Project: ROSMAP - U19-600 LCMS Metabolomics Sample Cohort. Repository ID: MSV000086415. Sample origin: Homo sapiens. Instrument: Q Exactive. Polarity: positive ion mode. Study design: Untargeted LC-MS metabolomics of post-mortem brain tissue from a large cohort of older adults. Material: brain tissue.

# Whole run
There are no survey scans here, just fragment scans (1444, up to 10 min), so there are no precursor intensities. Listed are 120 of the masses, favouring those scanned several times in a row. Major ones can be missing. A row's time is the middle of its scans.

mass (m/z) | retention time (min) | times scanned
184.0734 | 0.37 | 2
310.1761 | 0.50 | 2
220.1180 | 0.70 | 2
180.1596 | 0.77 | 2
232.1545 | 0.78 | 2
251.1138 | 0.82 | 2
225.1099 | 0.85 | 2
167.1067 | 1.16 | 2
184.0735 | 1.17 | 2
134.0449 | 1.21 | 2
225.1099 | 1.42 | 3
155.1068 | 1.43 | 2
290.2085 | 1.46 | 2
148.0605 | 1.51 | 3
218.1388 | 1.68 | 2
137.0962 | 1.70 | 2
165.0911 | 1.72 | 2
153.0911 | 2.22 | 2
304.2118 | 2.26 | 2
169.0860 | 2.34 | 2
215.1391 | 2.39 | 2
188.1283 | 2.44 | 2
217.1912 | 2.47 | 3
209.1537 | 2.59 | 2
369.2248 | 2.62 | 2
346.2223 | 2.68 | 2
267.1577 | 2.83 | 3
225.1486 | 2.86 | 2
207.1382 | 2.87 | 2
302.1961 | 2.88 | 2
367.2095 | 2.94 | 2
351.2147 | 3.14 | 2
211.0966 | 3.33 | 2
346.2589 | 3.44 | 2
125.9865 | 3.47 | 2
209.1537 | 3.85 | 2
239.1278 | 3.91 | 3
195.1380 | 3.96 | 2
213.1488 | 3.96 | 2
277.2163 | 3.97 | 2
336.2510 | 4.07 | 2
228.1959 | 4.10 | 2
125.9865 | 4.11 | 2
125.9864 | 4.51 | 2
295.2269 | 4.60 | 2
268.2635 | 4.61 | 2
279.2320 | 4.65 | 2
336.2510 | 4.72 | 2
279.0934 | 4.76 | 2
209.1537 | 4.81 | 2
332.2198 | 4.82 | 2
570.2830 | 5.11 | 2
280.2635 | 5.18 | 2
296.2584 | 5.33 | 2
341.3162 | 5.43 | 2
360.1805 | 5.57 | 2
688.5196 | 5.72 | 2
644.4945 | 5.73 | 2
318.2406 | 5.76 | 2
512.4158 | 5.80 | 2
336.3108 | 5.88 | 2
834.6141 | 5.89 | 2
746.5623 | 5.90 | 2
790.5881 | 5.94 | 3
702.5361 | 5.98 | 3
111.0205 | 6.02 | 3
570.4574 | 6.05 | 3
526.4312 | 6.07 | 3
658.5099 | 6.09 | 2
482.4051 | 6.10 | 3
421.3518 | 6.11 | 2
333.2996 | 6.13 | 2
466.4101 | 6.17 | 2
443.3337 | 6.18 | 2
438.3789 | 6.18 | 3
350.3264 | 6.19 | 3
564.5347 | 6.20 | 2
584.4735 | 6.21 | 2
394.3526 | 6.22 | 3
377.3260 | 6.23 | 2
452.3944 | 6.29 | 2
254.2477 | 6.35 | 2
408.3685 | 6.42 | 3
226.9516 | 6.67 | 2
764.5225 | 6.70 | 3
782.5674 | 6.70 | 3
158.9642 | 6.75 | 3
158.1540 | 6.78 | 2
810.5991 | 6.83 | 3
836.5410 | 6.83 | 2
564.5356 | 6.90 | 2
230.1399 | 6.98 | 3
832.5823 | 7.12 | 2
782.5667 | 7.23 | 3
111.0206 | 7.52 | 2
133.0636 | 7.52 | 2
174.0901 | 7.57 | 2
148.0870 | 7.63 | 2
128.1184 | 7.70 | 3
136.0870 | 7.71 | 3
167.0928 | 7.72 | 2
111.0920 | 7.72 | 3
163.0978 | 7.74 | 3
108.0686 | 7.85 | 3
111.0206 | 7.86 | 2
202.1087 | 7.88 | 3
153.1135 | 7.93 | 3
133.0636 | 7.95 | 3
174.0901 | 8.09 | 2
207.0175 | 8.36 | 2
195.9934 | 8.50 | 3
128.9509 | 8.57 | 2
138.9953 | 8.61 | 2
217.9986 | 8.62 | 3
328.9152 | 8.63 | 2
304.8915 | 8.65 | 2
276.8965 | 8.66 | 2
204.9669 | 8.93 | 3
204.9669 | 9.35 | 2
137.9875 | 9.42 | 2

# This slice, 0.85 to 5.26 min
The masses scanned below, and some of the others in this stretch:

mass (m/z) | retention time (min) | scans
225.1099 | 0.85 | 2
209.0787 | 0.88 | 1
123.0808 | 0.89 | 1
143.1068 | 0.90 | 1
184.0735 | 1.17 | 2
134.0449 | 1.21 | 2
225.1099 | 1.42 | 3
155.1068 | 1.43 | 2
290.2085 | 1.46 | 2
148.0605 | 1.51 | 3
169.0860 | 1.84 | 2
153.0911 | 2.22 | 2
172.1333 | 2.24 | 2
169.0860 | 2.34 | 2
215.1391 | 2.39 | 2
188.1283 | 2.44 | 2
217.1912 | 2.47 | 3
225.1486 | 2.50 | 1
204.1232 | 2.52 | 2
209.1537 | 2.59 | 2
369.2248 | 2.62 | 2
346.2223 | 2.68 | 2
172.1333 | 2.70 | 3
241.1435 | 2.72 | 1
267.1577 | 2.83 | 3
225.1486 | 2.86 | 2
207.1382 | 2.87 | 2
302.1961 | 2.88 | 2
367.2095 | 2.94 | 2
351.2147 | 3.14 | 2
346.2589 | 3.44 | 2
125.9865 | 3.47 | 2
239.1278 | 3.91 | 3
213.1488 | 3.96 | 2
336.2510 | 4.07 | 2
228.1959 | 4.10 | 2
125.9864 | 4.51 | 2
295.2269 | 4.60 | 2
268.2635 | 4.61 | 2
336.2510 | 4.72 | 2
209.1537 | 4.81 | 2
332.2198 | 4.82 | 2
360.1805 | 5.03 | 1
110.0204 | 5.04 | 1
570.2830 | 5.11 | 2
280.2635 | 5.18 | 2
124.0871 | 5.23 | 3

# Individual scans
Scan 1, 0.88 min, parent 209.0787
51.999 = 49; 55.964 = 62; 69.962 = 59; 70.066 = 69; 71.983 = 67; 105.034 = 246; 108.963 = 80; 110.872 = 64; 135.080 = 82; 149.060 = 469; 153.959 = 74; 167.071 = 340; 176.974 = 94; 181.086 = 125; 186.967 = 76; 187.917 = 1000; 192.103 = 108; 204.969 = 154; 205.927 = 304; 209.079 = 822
Ion formula C9H14NaO4+; adduct and structure open. This ion alone may not settle the call.

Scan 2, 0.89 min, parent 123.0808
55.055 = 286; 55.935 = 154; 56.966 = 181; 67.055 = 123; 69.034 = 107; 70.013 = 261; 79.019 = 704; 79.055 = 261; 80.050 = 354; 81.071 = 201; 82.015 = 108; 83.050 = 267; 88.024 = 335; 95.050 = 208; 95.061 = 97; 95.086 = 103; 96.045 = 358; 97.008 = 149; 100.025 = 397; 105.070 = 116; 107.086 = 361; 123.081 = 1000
Ion C8H11O+, likely [M+H]+ of C8H10O; structure open.

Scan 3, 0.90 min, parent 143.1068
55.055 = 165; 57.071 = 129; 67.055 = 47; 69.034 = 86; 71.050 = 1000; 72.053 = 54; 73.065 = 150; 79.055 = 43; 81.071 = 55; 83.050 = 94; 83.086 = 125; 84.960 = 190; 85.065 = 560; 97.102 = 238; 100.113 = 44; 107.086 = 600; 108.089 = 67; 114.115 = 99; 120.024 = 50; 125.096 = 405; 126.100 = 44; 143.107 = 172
Ion C8H15O2+, likely [M+H]+ of C8H14O2; structure open. Confidence 0.89.
Peaks:
  m/z 55.055 C4H7+ (loss of C4H8O2)
  m/z 57.071 C4H9+ (loss of C4H6O2)
  m/z 67.055 C5H7+ (loss of C3H8O2)
  m/z 69.034 C4H5O+ (loss of C4H10O)
  m/z 71.050 C4H7O+ (loss of C4H8O)
  m/z 73.065 C4H9O+ (loss of C4H6O)
  m/z 79.055 C6H7+
  m/z 81.071 C6H9+ (loss of C2H6O2)
  m/z 83.050 C5H7O+ (loss of C3H8O)
  m/z 83.086 C6H11+ (loss of C2H4O2)
  m/z 85.065 C5H9O+ (loss of C3H6O)
  m/z 97.102 C7H13+ (loss of CH2O2)
  m/z 107.086 C8H11+ (loss of 2 H2O)
  m/z 125.096 C8H13O+ (loss of H2O)
  m/z 143.107 C8H15O2+ precursor

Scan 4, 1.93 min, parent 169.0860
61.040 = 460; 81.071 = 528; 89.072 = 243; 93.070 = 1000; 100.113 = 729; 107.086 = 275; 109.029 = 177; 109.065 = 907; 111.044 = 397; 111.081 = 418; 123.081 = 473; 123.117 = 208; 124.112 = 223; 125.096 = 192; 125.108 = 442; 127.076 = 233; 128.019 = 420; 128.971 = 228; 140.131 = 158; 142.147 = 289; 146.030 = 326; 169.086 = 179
Ion formula C9H13O3+; adduct and structure open. Confidence 0.99.
Possible structures for C9H12O3 [M+H]+ (probability):
  CC12CCC(=O)C1CC(=O)OC2, p=0.15
  methylhexahydrophthalic anhydride, CC12CCCCC1C(=O)OC2=O, p=0.09
  Salinilactone E, CC(C)C(=O)C12CC1COC2=O, p=0.05
  6-ethyl-4-methoxy-5-methylpyran-2-one, CCc1oc(=O)cc(OC)c1C, p=0.05
  3-acetyl-4-ethenyl-5-methyloxolan-2-one, C=CC1C(C)OC(=O)C1C(C)=O, p=0.04
  something else, p=0.62
Peaks:
  m/z 81.071 C6H9+ (loss of C3H4O3)
  m/z 93.070 C7H9+ (loss of C2H4O3)
  m/z 107.086 C8H11+ (loss of CH2O3)
  m/z 109.029 C6H5O2+ (loss of C3H8O)
  m/z 109.065 C7H9O+ (loss of C2H4O2)
  m/z 111.044 C6H7O2+ (loss of C3H6O)
  m/z 111.081 C7H11O+ (loss of C2H2O2)
  m/z 123.081 C8H11O+ (loss of CH2O2)
  m/z 125.096 C8H13O+ (loss of CO2)
  m/z 127.076 C7H11O2+ (loss of C2H2O)
  m/z 169.086 C9H13O3+ precursor

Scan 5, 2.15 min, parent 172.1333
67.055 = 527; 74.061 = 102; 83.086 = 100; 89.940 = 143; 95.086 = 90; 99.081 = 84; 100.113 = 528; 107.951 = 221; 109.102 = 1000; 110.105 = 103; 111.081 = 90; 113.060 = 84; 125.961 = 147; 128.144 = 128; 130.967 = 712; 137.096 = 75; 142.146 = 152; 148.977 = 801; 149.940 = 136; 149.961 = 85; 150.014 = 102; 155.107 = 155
Ion formula C9H18NO2+; adduct and structure open. Confidence 0.99.
Peaks:
  m/z 67.055 C5H7+ (loss of C4H11NO2)
  m/z 83.086 C6H11+ (loss of C3H7NO2)
  m/z 95.086 C7H11+ (loss of C2H7NO2)
  m/z 99.081 C6H11O+ (loss of C3H7NO)
  m/z 109.102 C8H13+ (loss of CH5NO2)
  m/z 111.081 C7H11O+ (loss of C2H7NO)
  m/z 113.060 C6H9O2+ (loss of C3H9N)
  m/z 137.096 C9H13O+ (loss of H2O + NH3)
  m/z 155.107 C9H15O2+ (loss of NH3)

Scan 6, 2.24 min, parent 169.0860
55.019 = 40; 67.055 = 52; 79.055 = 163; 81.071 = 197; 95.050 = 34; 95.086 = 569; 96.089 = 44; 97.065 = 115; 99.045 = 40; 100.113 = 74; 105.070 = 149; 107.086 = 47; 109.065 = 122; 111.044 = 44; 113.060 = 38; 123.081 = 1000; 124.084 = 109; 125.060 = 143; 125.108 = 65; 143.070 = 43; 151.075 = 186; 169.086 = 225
Ion formula C9H13O3+; adduct and structure open. Confidence 1.00.
Peaks:
  m/z 55.019 C3H3O+ (loss of C6H10O2)
  m/z 67.055 C5H7+ (loss of C4H6O3)
  m/z 79.055 C6H7+ (loss of C3H6O3)
  m/z 81.071 C6H9+ (loss of C3H4O3)
  m/z 95.086 C7H11+ (loss of C2H2O3)
  m/z 97.065 C6H9O+ (loss of C3H4O2)
  m/z 99.045 C5H7O2+ (loss of C4H6O)
  m/z 105.070 C8H9+ (loss of CH2O2 + H2O)
  m/z 107.086 C8H11+ (loss of CH2O3)
  m/z 109.065 C7H9O+ (loss of C2H4O2)
  m/z 111.044 C6H7O2+ (loss of C3H6O)
  m/z 123.081 C8H11O+ (loss of CH2O2)
  m/z 125.060 C7H9O2+ (loss of C2H4O)
  m/z 143.070 C7H11O3+ (loss of C2H2)
  m/z 151.075 C9H11O2+ (loss of H2O)
  m/z 169.086 C9H13O3+ precursor

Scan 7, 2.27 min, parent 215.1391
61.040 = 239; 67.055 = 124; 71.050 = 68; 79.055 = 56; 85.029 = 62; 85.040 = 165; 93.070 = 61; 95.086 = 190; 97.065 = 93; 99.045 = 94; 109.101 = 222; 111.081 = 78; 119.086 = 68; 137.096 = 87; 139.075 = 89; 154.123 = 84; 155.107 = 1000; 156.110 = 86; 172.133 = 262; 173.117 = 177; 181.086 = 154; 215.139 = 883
Ion C10H19N2O3+, likely [M+H]+ of C10H18N2O3; structure open. Confidence 0.89.
Peaks:
  m/z 67.055 C5H7+ (loss of C5H12N2O3)
  m/z 71.050 C4H7O+ (loss of C6H12N2O2)
  m/z 79.055 C6H7+ (loss of C4H12N2O3)
  m/z 85.029 C4H5O2+ (loss of C6H14N2O)
  m/z 85.040 C3H5N2O+ (loss of C7H14O2)
  m/z 93.070 C7H9+ (loss of C3H10N2O3)
  m/z 95.086 C7H11+ (loss of C3H8N2O3)
  m/z 97.065 C6H9O+ (loss of C4H10N2O2)
  m/z 99.045 C5H7O2+ (loss of C5H12N2O)
  m/z 109.101 C8H13+ (loss of C2H6N2O3)
  m/z 111.081 C7H11O+ (loss of C3H8N2O2)
  m/z 119.086 C9H11+
  m/z 137.096 C9H13O+ (loss of CH6N2O2)
  m/z 139.075 C8H11O2+ (loss of C2H8N2O)
  m/z 154.123 C9H16NO+ (loss of CH3NO2)
  m/z 155.107 C9H15O2+ (loss of CH4N2O)
  m/z 172.133 C9H18NO2+ (loss of HNCO)
  m/z 173.117 C9H17O3+ (loss of CH2N2)
  m/z 215.139 C10H19N2O3+ precursor

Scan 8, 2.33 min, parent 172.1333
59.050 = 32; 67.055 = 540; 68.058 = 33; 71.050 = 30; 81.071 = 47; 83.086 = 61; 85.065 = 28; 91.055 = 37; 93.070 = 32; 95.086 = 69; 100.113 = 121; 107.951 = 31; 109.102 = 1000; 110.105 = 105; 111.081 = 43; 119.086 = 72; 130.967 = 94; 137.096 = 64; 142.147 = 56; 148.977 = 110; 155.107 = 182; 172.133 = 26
Ion C9H18NO2+, likely [M+NH4]+ of C9H14O2; structure open. Confidence 0.90.
Peaks:
  m/z 67.055 C5H7+ (loss of C4H11NO2)
  m/z 81.071 C6H9+ (loss of C3H9NO2)
  m/z 83.086 C6H11+ (loss of C3H7NO2)
  m/z 95.086 C7H11+ (loss of C2H7NO2)
  m/z 109.102 C8H13+ (loss of CH5NO2)
  m/z 111.081 C7H11O+ (loss of C2H7NO)
  m/z 119.086 C9H11+ (loss of 2 H2O + NH3)
  m/z 137.096 C9H13O+ (loss of H2O + NH3)
  m/z 155.107 C9H15O2+ (loss of NH3)
  m/z 172.133 C9H18NO2+ precursor

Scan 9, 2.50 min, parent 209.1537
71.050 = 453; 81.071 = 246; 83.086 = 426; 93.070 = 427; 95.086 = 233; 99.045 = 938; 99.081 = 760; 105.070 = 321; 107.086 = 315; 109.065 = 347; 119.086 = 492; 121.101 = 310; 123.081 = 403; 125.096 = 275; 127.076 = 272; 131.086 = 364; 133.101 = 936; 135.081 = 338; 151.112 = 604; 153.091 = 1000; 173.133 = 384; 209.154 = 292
Ion C13H21O2+, likely [M+H]+ of C13H20O2; structure open. Confidence 0.78.
Possible structures for C13H20O2 [M+H]+ (probability):
  CC(=O)C=CC12OC1(C)CCCC2(C)C, p=0.22
  3,5,5-trimethyl-4-(3-oxobutyl)cyclohex-2-en-1-one, CC(=O)CCC1C(C)=CC(=O)CC1(C)C, p=0.09
  something else, p=0.69
Peaks:
  m/z 71.050 C4H7O+ (loss of C9H14O)
  m/z 81.071 C6H9+ (loss of C7H12O2)
  m/z 83.086 C6H11+ (loss of C7H10O2)
  m/z 93.070 C7H9+ (loss of C6H12O2)
  m/z 95.086 C7H11+ (loss of C6H10O2)
  m/z 99.045 C5H7O2+ (loss of C8H14)
  m/z 99.081 C6H11O+ (loss of C7H10O)
  m/z 105.070 C8H9+ (loss of C5H12O2)
  m/z 107.086 C8H11+ (loss of C5H10O2)
  m/z 109.065 C7H9O+ (loss of C6H12O)
  m/z 119.086 C9H11+ (loss of C4H10O2)
  m/z 121.101 C9H13+ (loss of C4H8O2)
  m/z 123.081 C8H11O+ (loss of C5H10O)
  m/z 125.096 C8H13O+ (loss of C5H8O)
  m/z 127.076 C7H11O2+ (loss of C6H10)
  m/z 131.086 C10H11+
  m/z 133.101 C10H13+ (loss of C3H8O2)
  m/z 135.081 C9H11O+ (loss of C4H10O)
  m/z 151.112 C10H15O+ (loss of C3H6O)
  m/z 153.091 C9H13O2+ (loss of C4H8)
  m/z 173.133 C13H17+ (loss of 2 H2O)
  m/z 209.154 C13H21O2+ precursor

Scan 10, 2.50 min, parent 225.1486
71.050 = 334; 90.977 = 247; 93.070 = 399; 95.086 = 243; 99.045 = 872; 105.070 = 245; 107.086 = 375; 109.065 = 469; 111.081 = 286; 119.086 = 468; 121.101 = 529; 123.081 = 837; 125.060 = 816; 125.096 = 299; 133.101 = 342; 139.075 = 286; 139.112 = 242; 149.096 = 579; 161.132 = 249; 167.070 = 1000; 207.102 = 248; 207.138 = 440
Ion formula C13H21O3+; adduct and structure open. Confidence 1.00.
Peaks:
  m/z 71.050 C4H7O+ (loss of C9H14O2)
  m/z 93.070 C7H9+ (loss of C6H12O3)
  m/z 95.086 C7H11+ (loss of C6H10O3)
  m/z 99.045 C5H7O2+ (loss of C8H14O)
  m/z 105.070 C8H9+ (loss of C5H12O3)
  m/z 107.086 C8H11+ (loss of C5H10O3)
  m/z 109.065 C7H9O+ (loss of C6H12O2)
  m/z 111.081 C7H11O+ (loss of C6H10O2)
  m/z 119.086 C9H11+ (loss of C4H10O3)
  m/z 121.101 C9H13+ (loss of C4H8O3)
  m/z 123.081 C8H11O+ (loss of C5H10O2)
  m/z 125.060 C7H9O2+ (loss of C6H12O)
  m/z 125.096 C8H13O+ (loss of C5H8O2)
  m/z 133.101 C10H13+ (loss of C3H8O3)
  m/z 139.075 C8H11O2+ (loss of C5H10O)
  m/z 139.112 C9H15O+ (loss of C4H6O2)
  m/z 149.096 C10H13O+ (loss of C3H8O2)
  m/z 161.132 C12H17+ (loss of CH2O2 + H2O)
  m/z 167.070 C9H11O3+ (loss of C4H10)
  m/z 207.138 C13H19O2+ (loss of H2O)

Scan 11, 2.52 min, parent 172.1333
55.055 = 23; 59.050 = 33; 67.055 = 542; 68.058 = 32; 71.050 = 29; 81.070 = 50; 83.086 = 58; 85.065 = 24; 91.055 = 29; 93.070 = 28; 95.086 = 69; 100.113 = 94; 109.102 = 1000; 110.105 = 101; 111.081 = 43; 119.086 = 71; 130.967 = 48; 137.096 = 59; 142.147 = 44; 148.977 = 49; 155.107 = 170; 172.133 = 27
Ion C9H18NO2+, likely [M+NH4]+ of C9H14O2; structure open. Confidence 0.95.
Peaks:
  m/z 67.055 C5H7+ (loss of C4H11NO2)
  m/z 81.070 C6H9+ (loss of C3H9NO2)
  m/z 83.086 C6H11+ (loss of C3H7NO2)
  m/z 95.086 C7H11+ (loss of C2H7NO2)
  m/z 109.102 C8H13+ (loss of CH5NO2)
  m/z 111.081 C7H11O+ (loss of C2H7NO)
  m/z 119.086 C9H11+ (loss of 2 H2O + NH3)
  m/z 137.096 C9H13O+ (loss of H2O + NH3)
  m/z 155.107 C9H15O2+ (loss of NH3)
  m/z 172.133 C9H18NO2+ precursor

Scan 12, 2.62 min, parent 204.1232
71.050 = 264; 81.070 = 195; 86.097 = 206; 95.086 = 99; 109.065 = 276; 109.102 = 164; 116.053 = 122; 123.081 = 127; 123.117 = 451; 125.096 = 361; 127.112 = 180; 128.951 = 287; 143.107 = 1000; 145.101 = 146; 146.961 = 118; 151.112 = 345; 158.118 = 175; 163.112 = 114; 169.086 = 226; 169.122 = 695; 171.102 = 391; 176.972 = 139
Ion formula C9H18NO4+; adduct and structure open. Confidence 0.98.
Peaks:
  m/z 71.050 C4H7O+ (loss of C5H11NO3)
  m/z 81.070 C6H9+ (loss of C3H9NO4)
  m/z 86.097 C5H12N+ (loss of C4H6O4)
  m/z 95.086 C7H11+ (loss of C2H7NO4)
  m/z 109.065 C7H9O+
  m/z 109.102 C8H13+ (loss of CH5NO4)
  m/z 123.081 C8H11O+
  m/z 125.096 C8H13O+ (loss of CH5NO3)
  m/z 127.112 C8H15O+ (loss of CH3NO3)
  m/z 143.107 C8H15O2+ (loss of CH3NO2)
  m/z 158.118 C8H16NO2+ (loss of CH2O2)
  m/z 169.086 C9H13O3+ (loss of H2O + NH3)

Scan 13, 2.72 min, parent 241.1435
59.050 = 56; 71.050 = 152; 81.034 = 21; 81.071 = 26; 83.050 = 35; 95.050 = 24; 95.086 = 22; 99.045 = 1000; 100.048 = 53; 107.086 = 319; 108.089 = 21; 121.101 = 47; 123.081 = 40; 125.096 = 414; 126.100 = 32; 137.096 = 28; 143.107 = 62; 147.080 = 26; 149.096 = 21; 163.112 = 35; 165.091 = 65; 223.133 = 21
Ion C13H21O4+, likely [M+H]+ of C13H20O4; structure open. Confidence 0.86.
Possible structures for C13H20O4 [M+H]+ (probability):
  6,6-dimethylundecane-2,5,7,10-tetrone, CC(=O)CCC(=O)C(C)(C)C(=O)CCC(C)=O (in silico), p=0.13
  tridecane-2,5,9,12-tetrone, CC(=O)CCC(=O)CCCC(=O)CCC(C)=O, p=0.08
  CC12CCC3(OO1)C(C)(C)CCC(=O)C3(C)O2, p=0.03
  something else, p=0.76
Peaks:
  m/z 59.050 C3H7O+ (loss of C10H14O3)
  m/z 71.050 C4H7O+ (loss of C9H14O3)
  m/z 99.045 C5H7O2+ (loss of C8H14O2)
  m/z 107.086 C8H11+ (loss of C5H10O4)
  m/z 121.101 C9H13+ (loss of C4H8O4)
  m/z 125.096 C8H13O+ (loss of C5H8O3)
  m/z 143.107 C8H15O2+ (loss of C5H6O2)
  m/z 165.091 C10H13O2+ (loss of C3H8O2)

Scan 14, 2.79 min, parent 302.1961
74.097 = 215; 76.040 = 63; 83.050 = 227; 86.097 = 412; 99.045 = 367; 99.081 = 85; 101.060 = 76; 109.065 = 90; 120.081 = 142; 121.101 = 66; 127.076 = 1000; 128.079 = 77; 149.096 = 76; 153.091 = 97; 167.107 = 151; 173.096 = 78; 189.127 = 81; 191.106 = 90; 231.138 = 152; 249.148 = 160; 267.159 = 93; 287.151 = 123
Ion formula C15H28NO5+; adduct and structure open. Confidence 0.99.
Peaks:
  m/z 83.050 C5H7O+
  m/z 99.045 C5H7O2+
  m/z 99.081 C6H11O+
  m/z 101.060 C5H9O2+
  m/z 109.065 C7H9O+ (loss of C8H19NO4)
  m/z 121.101 C9H13+ (loss of C6H15NO5)
  m/z 127.076 C7H11O2+ (loss of C8H17NO3)
  m/z 149.096 C10H13O+
  m/z 153.091 C9H13O2+ (loss of C6H15NO3)
  m/z 167.107 C10H15O2+ (loss of C5H13NO3)
  m/z 173.096 C12H13O+
  m/z 189.127 C13H17O+
  m/z 191.106 C12H15O2+
  m/z 231.138 C15H19O2+
  m/z 249.148 C15H21O3+ (loss of 2 H2O + NH3)
  m/z 267.159 C15H23O4+ (loss of H2O + NH3)

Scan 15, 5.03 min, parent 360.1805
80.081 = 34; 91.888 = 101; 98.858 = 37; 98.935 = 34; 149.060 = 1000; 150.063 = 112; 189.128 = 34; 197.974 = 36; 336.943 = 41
Tentative composition C20H26NO5+. This scan alone may not settle the call. Confidence 0.86.
Peaks:
  m/z 149.060 C9H9O2+

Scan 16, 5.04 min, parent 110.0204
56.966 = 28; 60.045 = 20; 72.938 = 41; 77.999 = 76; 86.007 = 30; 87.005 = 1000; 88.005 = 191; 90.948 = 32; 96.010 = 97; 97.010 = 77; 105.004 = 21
Reads as inorganic or metal-containing ion. This scan alone may not settle the call. Confidence 0.89.

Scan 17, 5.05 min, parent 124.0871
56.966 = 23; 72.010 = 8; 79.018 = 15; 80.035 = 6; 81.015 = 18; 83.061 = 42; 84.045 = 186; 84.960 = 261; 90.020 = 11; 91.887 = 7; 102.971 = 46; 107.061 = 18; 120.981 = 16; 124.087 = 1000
Tentative composition C6H10N3+. This scan alone may not settle the call.

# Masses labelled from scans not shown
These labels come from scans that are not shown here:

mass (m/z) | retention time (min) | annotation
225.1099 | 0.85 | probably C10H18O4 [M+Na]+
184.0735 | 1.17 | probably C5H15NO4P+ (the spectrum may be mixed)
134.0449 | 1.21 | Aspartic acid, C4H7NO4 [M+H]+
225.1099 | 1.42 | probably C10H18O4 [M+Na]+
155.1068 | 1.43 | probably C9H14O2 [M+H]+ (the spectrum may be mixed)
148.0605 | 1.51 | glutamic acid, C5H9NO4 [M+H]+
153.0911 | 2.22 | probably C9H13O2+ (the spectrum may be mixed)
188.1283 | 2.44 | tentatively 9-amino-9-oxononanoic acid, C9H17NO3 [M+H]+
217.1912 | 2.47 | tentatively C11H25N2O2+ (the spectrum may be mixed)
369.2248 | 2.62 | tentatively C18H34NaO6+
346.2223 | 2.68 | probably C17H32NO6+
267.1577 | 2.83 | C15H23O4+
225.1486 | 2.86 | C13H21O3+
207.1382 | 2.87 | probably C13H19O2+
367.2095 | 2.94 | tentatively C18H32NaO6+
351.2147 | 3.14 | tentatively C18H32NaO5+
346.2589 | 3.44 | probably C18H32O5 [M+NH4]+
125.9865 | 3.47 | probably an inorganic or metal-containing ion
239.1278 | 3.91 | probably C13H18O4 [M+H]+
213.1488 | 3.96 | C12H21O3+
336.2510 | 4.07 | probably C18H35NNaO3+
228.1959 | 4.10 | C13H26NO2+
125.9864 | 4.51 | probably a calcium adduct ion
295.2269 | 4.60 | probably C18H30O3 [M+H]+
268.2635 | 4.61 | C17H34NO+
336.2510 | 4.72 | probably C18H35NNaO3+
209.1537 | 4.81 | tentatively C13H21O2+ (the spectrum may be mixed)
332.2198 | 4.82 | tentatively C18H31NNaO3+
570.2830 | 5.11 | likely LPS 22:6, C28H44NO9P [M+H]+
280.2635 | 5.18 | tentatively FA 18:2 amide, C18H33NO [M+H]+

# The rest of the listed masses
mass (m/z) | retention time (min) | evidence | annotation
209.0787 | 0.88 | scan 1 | probably C9H14NaO4+
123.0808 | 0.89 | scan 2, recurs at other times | probably C8H10O [M+H]+ (perhaps background, or a peak's tail)
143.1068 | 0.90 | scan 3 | probably C8H14O2 [M+H]+
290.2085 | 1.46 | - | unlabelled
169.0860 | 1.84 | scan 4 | C9H13O3+
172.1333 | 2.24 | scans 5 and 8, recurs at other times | probably C9H14O2 [M+NH4]+ (perhaps background, or a peak's tail)
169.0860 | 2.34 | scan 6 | C9H13O3+
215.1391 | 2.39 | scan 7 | probably C10H18N2O3 [M+H]+
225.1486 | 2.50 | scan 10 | C13H21O3+
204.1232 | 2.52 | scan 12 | C9H18NO4+
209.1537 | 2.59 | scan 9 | probably C13H20O2 [M+H]+
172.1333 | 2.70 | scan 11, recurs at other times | probably C9H14O2 [M+NH4]+ (perhaps background, or a peak's tail)
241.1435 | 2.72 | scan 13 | probably C13H20O4 [M+H]+
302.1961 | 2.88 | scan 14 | C15H28NO5+
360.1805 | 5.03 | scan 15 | tentatively C20H26NO5+
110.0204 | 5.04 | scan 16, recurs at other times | probably an inorganic or metal-containing ion (perhaps background, or a peak's tail)
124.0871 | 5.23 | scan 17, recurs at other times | tentatively C6H10N3+ (perhaps background, or a peak's tail)